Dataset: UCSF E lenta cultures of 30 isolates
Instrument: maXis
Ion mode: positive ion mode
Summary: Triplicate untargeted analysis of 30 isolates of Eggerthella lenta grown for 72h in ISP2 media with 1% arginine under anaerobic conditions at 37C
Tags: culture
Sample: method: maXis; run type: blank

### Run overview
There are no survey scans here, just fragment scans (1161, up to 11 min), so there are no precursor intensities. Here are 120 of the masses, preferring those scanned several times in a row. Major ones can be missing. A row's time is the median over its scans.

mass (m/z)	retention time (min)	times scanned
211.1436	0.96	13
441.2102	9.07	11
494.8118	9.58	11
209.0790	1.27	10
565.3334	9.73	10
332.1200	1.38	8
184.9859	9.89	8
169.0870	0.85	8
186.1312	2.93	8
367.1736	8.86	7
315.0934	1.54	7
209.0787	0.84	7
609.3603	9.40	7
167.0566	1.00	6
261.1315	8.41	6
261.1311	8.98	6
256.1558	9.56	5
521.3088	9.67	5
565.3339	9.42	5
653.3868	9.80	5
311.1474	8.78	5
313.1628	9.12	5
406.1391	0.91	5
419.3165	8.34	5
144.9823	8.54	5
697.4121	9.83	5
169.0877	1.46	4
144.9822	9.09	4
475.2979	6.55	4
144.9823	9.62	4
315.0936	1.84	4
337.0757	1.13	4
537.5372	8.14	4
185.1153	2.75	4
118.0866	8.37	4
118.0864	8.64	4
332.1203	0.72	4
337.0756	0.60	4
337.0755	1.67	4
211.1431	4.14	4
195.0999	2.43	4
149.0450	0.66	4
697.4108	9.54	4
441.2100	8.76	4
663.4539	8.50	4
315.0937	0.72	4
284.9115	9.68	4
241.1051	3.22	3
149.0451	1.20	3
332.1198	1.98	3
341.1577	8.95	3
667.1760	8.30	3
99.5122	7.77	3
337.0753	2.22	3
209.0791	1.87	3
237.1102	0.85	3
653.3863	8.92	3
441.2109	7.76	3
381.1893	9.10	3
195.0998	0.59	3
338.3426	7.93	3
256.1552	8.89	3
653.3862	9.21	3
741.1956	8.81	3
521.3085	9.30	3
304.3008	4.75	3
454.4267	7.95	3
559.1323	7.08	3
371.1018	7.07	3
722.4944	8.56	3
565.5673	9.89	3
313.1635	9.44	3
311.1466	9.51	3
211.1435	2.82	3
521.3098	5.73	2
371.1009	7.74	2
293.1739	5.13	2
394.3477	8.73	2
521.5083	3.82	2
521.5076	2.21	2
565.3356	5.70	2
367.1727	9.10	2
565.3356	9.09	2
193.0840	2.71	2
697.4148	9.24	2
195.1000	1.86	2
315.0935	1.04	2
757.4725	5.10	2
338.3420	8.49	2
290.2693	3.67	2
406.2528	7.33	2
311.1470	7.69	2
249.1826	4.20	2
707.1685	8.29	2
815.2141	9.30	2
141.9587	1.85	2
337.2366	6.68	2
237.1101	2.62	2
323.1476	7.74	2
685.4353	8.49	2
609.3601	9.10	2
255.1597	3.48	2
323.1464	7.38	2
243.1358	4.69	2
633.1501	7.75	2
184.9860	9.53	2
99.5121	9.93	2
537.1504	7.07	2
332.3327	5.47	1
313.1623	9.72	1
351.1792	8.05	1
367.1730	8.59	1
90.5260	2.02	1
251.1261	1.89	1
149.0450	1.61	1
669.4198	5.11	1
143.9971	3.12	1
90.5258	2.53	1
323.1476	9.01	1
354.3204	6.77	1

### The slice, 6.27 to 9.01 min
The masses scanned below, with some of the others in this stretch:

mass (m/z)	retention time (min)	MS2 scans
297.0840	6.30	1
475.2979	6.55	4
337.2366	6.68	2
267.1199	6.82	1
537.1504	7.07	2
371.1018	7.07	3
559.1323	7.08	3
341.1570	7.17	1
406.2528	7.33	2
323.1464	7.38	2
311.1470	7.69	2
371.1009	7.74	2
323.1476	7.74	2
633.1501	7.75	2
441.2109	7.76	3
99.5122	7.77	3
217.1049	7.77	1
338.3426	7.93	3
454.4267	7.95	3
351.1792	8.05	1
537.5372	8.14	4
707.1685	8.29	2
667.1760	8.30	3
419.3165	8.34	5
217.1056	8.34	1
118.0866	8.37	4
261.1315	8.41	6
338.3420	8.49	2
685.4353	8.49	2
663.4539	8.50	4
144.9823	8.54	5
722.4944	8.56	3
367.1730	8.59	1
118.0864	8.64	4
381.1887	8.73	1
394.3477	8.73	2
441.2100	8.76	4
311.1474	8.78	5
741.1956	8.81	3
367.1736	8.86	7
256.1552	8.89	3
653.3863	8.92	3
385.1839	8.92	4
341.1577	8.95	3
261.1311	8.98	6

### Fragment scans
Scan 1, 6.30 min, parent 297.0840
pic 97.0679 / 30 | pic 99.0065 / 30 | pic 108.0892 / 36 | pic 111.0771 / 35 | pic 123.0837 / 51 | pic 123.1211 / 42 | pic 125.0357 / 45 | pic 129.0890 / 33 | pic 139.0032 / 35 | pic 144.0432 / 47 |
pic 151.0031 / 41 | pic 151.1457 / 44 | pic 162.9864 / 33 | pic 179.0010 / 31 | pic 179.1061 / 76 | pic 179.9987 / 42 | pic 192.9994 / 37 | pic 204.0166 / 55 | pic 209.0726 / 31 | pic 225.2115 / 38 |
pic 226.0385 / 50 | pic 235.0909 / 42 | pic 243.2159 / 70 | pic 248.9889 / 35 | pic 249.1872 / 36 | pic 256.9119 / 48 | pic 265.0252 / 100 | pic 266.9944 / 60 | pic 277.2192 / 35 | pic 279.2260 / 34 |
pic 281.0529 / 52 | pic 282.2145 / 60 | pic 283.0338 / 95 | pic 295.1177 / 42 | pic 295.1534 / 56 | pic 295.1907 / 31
Best ion formula, uncertain: C12H13F3N2NaO2+. This scan alone may not settle the call. Some main peaks are unassigned, so the spectrum may be mixed.

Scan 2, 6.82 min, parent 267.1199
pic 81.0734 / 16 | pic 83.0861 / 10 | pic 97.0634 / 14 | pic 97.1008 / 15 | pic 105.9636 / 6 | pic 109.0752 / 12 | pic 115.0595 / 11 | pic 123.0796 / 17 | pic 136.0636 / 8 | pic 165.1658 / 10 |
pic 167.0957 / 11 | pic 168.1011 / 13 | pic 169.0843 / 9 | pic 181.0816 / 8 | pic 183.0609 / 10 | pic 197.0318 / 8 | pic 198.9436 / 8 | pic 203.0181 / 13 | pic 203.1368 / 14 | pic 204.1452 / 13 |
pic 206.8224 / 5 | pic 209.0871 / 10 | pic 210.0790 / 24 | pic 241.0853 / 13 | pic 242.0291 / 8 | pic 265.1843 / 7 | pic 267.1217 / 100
Fragments with one fitting formula: 97.1008 C7H13+, 83.0861 C6H11+.

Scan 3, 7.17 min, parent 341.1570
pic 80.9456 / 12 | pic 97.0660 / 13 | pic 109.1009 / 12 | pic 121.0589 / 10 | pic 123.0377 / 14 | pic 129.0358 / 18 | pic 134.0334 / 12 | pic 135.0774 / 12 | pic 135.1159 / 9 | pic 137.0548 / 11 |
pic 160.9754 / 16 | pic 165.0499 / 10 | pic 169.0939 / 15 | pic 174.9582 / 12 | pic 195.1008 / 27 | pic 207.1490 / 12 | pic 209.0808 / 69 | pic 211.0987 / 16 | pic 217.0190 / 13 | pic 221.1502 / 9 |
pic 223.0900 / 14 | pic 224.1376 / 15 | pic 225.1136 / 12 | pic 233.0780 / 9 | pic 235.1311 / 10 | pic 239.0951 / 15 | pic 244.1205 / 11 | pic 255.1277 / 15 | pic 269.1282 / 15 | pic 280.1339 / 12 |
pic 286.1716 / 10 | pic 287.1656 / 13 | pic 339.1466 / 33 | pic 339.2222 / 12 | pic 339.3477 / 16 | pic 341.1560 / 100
Fragments with one fitting formula: 109.1009 C8H13+, 97.0660 C6H9O+.

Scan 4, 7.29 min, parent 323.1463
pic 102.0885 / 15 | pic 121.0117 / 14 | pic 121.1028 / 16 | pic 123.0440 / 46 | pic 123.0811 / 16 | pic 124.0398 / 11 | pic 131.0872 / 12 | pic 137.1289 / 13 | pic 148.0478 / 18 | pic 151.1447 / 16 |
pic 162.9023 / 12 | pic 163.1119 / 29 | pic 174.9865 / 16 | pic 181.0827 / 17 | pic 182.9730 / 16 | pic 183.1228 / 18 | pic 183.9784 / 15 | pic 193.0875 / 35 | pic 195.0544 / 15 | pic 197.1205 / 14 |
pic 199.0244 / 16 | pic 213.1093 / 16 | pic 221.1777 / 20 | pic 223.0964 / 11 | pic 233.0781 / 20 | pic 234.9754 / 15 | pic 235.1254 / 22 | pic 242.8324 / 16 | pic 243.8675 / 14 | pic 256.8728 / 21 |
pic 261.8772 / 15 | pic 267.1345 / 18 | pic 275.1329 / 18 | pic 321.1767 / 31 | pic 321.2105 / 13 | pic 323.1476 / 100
Fragments with one fitting formula: 124.0398 C6H6NO2+, 123.0811 C8H11O+.

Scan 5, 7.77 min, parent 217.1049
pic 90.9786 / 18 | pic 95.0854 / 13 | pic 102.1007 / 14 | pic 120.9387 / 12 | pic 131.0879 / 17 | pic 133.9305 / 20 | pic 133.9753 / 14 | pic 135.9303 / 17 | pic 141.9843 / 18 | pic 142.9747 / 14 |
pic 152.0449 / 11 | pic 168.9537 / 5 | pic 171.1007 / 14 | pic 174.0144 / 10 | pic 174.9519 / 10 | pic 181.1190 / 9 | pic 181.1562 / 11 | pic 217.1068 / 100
Fragments with one fitting formula: 95.0854 C7H11+.

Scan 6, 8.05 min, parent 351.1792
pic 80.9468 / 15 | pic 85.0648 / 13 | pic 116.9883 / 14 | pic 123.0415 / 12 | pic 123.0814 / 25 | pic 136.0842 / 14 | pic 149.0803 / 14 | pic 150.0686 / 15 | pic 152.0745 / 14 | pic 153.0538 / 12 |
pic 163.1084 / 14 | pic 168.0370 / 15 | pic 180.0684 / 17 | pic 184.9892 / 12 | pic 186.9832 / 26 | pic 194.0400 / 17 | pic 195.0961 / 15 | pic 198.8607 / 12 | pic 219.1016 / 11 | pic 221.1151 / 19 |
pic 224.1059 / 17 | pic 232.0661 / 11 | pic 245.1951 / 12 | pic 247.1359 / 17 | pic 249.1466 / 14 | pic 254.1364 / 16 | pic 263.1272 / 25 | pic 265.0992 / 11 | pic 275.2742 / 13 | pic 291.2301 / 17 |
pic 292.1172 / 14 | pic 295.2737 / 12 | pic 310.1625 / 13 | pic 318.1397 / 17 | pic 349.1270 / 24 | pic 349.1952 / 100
Fragments with one fitting formula: 123.0814 C8H11O+.

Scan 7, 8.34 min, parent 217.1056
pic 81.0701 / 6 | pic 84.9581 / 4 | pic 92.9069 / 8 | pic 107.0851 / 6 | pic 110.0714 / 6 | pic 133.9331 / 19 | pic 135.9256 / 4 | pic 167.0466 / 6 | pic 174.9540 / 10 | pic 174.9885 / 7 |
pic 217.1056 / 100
Fragments with one fitting formula: 107.0851 C8H11+, 81.0701 C6H9+.

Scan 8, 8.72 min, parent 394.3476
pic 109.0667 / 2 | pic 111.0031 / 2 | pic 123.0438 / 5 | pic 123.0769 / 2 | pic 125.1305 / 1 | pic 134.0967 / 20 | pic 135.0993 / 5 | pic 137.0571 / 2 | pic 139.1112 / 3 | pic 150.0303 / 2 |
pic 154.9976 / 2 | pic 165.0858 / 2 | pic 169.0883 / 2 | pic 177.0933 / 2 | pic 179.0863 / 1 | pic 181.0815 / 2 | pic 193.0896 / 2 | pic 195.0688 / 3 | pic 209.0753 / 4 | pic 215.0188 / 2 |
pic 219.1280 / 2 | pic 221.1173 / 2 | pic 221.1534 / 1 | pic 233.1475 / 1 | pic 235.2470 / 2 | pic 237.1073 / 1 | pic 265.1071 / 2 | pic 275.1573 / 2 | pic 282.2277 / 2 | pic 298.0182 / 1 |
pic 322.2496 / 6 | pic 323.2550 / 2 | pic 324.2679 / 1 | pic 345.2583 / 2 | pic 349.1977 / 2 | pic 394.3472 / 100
[M+H]+ of C28H43N; a weak lead is DODPA, CC(C)(C)CC(C)(C)c1ccc(Nc2ccc(C(C)(C)CC(C)(C)C)cc2)cc1 or something close to it.

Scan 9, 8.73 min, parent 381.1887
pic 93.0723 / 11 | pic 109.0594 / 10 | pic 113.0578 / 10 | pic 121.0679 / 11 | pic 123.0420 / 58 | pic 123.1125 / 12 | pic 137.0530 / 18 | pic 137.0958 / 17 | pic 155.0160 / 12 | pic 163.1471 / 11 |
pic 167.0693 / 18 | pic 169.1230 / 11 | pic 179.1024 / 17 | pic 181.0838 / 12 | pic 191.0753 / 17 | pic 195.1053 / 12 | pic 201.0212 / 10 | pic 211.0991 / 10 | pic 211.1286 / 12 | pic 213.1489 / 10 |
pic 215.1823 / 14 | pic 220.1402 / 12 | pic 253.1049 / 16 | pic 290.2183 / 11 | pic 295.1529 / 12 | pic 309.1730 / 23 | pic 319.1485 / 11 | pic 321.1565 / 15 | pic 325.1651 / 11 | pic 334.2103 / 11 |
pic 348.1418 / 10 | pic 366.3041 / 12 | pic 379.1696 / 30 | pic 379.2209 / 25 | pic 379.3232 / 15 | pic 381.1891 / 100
Fragments with one fitting formula: 169.1230 C10H17O2+.

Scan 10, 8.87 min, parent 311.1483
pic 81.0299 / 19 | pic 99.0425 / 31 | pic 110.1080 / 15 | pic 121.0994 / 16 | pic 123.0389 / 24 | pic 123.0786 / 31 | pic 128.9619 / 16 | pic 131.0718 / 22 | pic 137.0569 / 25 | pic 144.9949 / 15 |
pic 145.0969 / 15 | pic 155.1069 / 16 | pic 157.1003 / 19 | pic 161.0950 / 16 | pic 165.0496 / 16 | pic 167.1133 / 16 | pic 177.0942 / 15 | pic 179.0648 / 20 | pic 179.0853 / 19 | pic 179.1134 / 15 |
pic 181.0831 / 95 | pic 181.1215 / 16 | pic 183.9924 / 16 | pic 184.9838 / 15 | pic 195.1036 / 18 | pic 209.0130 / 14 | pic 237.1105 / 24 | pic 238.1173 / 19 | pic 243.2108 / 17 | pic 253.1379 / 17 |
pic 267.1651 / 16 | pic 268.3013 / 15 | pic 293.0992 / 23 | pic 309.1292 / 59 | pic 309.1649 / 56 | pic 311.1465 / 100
Best ion formula, uncertain: C14H24NaO6+. This scan alone may not settle the call.

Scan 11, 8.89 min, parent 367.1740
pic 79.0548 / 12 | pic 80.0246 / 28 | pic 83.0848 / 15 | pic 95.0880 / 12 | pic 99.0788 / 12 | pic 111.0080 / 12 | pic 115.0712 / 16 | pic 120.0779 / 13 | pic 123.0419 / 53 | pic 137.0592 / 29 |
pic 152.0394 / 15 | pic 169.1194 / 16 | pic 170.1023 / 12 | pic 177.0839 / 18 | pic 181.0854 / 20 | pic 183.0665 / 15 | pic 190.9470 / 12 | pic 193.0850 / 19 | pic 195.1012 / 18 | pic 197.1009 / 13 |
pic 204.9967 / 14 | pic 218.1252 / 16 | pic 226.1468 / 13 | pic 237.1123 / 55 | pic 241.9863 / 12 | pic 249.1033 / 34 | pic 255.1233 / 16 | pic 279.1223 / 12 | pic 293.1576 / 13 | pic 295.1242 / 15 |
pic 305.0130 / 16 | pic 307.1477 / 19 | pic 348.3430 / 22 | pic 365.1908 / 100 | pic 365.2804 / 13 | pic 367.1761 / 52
Best ion formula, uncertain: C19H27O7+. Another ion of the same compound would help confirm this. Some main peaks are unassigned, so the spectrum may be mixed.

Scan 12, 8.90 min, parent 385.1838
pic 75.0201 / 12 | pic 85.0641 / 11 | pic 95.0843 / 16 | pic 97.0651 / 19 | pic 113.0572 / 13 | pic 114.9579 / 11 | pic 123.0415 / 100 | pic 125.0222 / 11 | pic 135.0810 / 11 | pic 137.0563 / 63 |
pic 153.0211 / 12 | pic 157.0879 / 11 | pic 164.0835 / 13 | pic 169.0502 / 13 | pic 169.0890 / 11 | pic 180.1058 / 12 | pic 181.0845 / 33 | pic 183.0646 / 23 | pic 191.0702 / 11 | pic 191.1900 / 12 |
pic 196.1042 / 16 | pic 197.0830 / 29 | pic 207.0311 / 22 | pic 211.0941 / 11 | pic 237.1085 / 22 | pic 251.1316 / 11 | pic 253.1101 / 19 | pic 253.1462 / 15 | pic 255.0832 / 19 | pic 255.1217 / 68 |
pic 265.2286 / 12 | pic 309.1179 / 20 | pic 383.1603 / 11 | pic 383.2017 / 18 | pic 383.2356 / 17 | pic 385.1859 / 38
Best ion formula, uncertain: C19H29O8+. This scan alone may not settle the call. Some main peaks are unassigned, so the spectrum may be mixed.

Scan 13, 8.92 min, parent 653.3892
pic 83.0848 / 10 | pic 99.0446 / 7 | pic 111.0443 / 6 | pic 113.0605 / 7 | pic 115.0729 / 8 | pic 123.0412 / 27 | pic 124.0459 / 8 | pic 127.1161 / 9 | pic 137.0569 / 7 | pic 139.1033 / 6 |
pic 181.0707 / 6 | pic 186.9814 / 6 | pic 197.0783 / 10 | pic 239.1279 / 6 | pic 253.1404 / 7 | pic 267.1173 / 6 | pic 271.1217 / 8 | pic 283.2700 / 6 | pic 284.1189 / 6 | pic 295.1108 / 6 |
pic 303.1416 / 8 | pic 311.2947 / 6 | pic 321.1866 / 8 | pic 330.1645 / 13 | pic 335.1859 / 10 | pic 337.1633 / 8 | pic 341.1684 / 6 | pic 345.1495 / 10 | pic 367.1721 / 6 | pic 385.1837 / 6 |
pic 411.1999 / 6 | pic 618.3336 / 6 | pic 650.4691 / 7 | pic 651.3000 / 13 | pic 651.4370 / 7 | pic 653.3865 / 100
Fragments with one fitting formula: 113.0605 C6H9O2+, 99.0446 C5H7O2+, 83.0848 C6H11+.

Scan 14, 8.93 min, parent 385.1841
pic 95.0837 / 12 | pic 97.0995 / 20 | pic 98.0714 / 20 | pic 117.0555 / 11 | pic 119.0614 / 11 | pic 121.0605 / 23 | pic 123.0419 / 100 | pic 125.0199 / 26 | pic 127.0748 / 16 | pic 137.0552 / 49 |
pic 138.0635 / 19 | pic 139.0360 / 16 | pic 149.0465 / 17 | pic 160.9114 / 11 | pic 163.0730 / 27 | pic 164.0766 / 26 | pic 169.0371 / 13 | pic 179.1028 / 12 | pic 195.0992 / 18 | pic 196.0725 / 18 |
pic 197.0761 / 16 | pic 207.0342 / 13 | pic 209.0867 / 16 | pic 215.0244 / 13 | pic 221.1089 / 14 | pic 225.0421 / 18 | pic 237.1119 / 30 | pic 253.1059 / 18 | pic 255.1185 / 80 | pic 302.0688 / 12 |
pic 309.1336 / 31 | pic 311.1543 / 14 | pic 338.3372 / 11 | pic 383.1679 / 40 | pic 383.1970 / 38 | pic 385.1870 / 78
Best ion formula, uncertain: C19H29O8+. This scan alone may not settle the call. Some main peaks are unassigned, so the spectrum may be mixed.

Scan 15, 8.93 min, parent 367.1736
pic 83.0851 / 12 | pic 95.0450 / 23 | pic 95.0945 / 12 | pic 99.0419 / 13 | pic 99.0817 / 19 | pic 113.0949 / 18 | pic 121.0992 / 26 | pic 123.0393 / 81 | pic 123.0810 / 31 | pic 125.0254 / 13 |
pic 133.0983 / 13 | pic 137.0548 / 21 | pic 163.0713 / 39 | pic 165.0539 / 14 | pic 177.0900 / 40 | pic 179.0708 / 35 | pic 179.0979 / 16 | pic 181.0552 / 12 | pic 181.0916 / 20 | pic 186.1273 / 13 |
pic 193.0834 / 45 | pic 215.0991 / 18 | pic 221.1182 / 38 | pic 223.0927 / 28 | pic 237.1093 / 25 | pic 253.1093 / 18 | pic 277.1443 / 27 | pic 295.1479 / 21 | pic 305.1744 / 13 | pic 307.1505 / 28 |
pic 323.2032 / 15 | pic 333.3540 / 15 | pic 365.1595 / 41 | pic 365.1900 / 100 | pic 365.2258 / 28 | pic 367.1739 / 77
Best ion formula, uncertain: C17H28NaO7+. The call may need more than this one scan.

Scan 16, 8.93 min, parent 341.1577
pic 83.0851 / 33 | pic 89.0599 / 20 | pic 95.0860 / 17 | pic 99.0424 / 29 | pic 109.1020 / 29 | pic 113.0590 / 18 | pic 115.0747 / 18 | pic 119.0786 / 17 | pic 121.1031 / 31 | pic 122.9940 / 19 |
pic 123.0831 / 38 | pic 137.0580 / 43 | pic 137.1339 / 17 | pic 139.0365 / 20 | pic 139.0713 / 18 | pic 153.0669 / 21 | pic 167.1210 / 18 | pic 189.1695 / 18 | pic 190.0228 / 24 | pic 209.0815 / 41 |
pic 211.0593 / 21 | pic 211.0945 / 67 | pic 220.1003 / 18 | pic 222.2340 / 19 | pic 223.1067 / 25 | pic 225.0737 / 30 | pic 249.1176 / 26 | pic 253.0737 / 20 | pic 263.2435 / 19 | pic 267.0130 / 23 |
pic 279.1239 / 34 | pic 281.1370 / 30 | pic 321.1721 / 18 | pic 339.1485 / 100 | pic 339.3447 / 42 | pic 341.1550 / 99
Losses from the precursor: C2H4O2 to 281.1370. Fragments with one fitting formula: 109.1020 C8H13+, 95.0860 C7H11+, 89.0599 C4H9O2+, 83.0851 C6H11+. Often a marker: 89.0599 (polyethylene glycol unit); isomers are possible.

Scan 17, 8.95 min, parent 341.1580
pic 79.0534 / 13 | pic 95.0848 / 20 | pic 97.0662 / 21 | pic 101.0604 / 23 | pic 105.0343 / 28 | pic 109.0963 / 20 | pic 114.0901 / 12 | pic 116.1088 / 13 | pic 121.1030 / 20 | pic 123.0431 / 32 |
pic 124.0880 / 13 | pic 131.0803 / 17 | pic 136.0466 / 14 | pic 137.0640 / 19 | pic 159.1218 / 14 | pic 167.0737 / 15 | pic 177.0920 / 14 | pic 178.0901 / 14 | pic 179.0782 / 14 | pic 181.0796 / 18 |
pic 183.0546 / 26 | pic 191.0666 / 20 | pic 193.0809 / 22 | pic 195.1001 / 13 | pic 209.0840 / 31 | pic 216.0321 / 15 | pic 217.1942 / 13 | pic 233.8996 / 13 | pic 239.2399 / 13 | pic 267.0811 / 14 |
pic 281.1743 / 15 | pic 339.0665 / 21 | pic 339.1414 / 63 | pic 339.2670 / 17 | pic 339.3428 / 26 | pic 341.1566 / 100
Best ion formula, uncertain: C16H22N4NaO3+. Another ion of the same compound would help confirm this.

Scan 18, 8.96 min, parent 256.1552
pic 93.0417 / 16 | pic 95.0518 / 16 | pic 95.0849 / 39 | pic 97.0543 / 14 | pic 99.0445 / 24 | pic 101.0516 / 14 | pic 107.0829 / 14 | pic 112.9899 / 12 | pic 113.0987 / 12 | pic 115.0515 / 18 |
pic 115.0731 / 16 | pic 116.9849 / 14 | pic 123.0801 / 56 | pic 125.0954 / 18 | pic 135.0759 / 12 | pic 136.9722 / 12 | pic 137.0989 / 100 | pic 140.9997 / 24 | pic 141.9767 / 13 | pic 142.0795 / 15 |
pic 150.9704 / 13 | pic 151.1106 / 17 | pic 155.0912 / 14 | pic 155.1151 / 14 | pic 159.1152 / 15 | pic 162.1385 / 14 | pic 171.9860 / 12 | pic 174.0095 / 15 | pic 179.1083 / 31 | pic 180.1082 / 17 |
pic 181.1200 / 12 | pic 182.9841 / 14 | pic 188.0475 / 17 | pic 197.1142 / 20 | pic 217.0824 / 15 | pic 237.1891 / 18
Best ion formula, uncertain: C13H22NO4+. This scan alone may not settle the call. Some main peaks are unassigned, so the spectrum may be mixed.

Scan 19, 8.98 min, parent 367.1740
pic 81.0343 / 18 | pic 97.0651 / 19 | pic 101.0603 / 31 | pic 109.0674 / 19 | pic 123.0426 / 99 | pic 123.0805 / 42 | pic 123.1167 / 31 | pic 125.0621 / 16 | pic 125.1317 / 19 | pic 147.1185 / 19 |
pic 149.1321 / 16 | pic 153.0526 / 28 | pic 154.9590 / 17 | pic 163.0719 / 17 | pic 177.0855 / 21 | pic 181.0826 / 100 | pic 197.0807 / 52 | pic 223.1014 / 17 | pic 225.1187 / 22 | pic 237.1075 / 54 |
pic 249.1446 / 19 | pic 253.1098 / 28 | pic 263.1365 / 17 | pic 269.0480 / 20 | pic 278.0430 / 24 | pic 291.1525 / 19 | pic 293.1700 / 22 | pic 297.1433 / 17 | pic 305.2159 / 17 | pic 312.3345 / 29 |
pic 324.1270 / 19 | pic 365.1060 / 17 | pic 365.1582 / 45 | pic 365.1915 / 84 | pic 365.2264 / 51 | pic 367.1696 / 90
Fragments with one fitting formula: 149.1321 C11H17+, 125.1317 C9H17+, 123.1167 C9H15+, 101.0603 C5H9O2+, 81.0343 C5H5O+.

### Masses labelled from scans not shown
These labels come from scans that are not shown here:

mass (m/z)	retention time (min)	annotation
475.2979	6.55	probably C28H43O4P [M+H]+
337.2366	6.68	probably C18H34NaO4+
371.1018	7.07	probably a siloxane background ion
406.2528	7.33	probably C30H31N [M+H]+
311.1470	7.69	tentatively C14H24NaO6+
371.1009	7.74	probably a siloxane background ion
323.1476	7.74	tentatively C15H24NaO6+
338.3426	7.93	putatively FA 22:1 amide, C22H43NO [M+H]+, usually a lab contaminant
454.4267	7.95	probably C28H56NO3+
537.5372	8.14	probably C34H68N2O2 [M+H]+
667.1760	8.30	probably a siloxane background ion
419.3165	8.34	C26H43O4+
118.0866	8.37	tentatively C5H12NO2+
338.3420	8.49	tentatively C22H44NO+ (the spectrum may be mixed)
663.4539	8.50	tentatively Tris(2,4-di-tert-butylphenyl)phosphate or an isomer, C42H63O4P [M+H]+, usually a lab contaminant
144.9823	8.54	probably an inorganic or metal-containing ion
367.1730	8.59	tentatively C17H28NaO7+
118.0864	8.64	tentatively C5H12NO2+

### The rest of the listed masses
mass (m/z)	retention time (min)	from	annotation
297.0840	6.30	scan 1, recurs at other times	tentatively C12H13F3N2NaO2+ (the spectrum may be mixed) (perhaps background, or a peak's tail)
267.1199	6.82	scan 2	unlabelled
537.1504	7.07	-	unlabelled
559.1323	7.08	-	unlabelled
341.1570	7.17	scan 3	unlabelled
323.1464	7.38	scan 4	unlabelled
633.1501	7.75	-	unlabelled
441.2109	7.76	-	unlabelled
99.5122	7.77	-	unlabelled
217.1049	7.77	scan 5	unlabelled
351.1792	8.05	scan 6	unlabelled
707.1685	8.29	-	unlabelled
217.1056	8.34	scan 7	unlabelled
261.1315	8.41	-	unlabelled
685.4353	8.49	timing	probably [M+Na]+ of the molecule that gives 663.4539 (tentatively Tris(2,4-di-tert-butylphenyl)phosphate or an isomer), usually a lab contaminant
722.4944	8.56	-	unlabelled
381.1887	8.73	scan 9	unlabelled
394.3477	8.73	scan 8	tentatively DODPA or an isomer, C28H43N [M+H]+, usually a lab contaminant
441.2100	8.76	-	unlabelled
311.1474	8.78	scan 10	tentatively C14H24NaO6+
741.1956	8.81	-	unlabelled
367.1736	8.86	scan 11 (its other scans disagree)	tentatively C19H27O7+ (the spectrum may be mixed)
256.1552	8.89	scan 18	tentatively C13H22NO4+ (the spectrum may be mixed)
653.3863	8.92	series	likely a PEG-type polymer or detergent, one of a series with steps of C2H4O
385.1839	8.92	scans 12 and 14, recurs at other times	tentatively C19H29O8+ (the spectrum may be mixed) (perhaps background, or a peak's tail)
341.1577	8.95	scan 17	tentatively C16H22N4NaO3+
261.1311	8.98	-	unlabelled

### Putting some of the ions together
- At 8.50 min, 2 masses probably come from one molecule, tentatively Tris(2,4-di-tert-butylphenyl)phosphate or an isomer (C42H63O4P), usually a lab contaminant: 663.4539 [M+H]+ and 685.4353 [M+Na]+.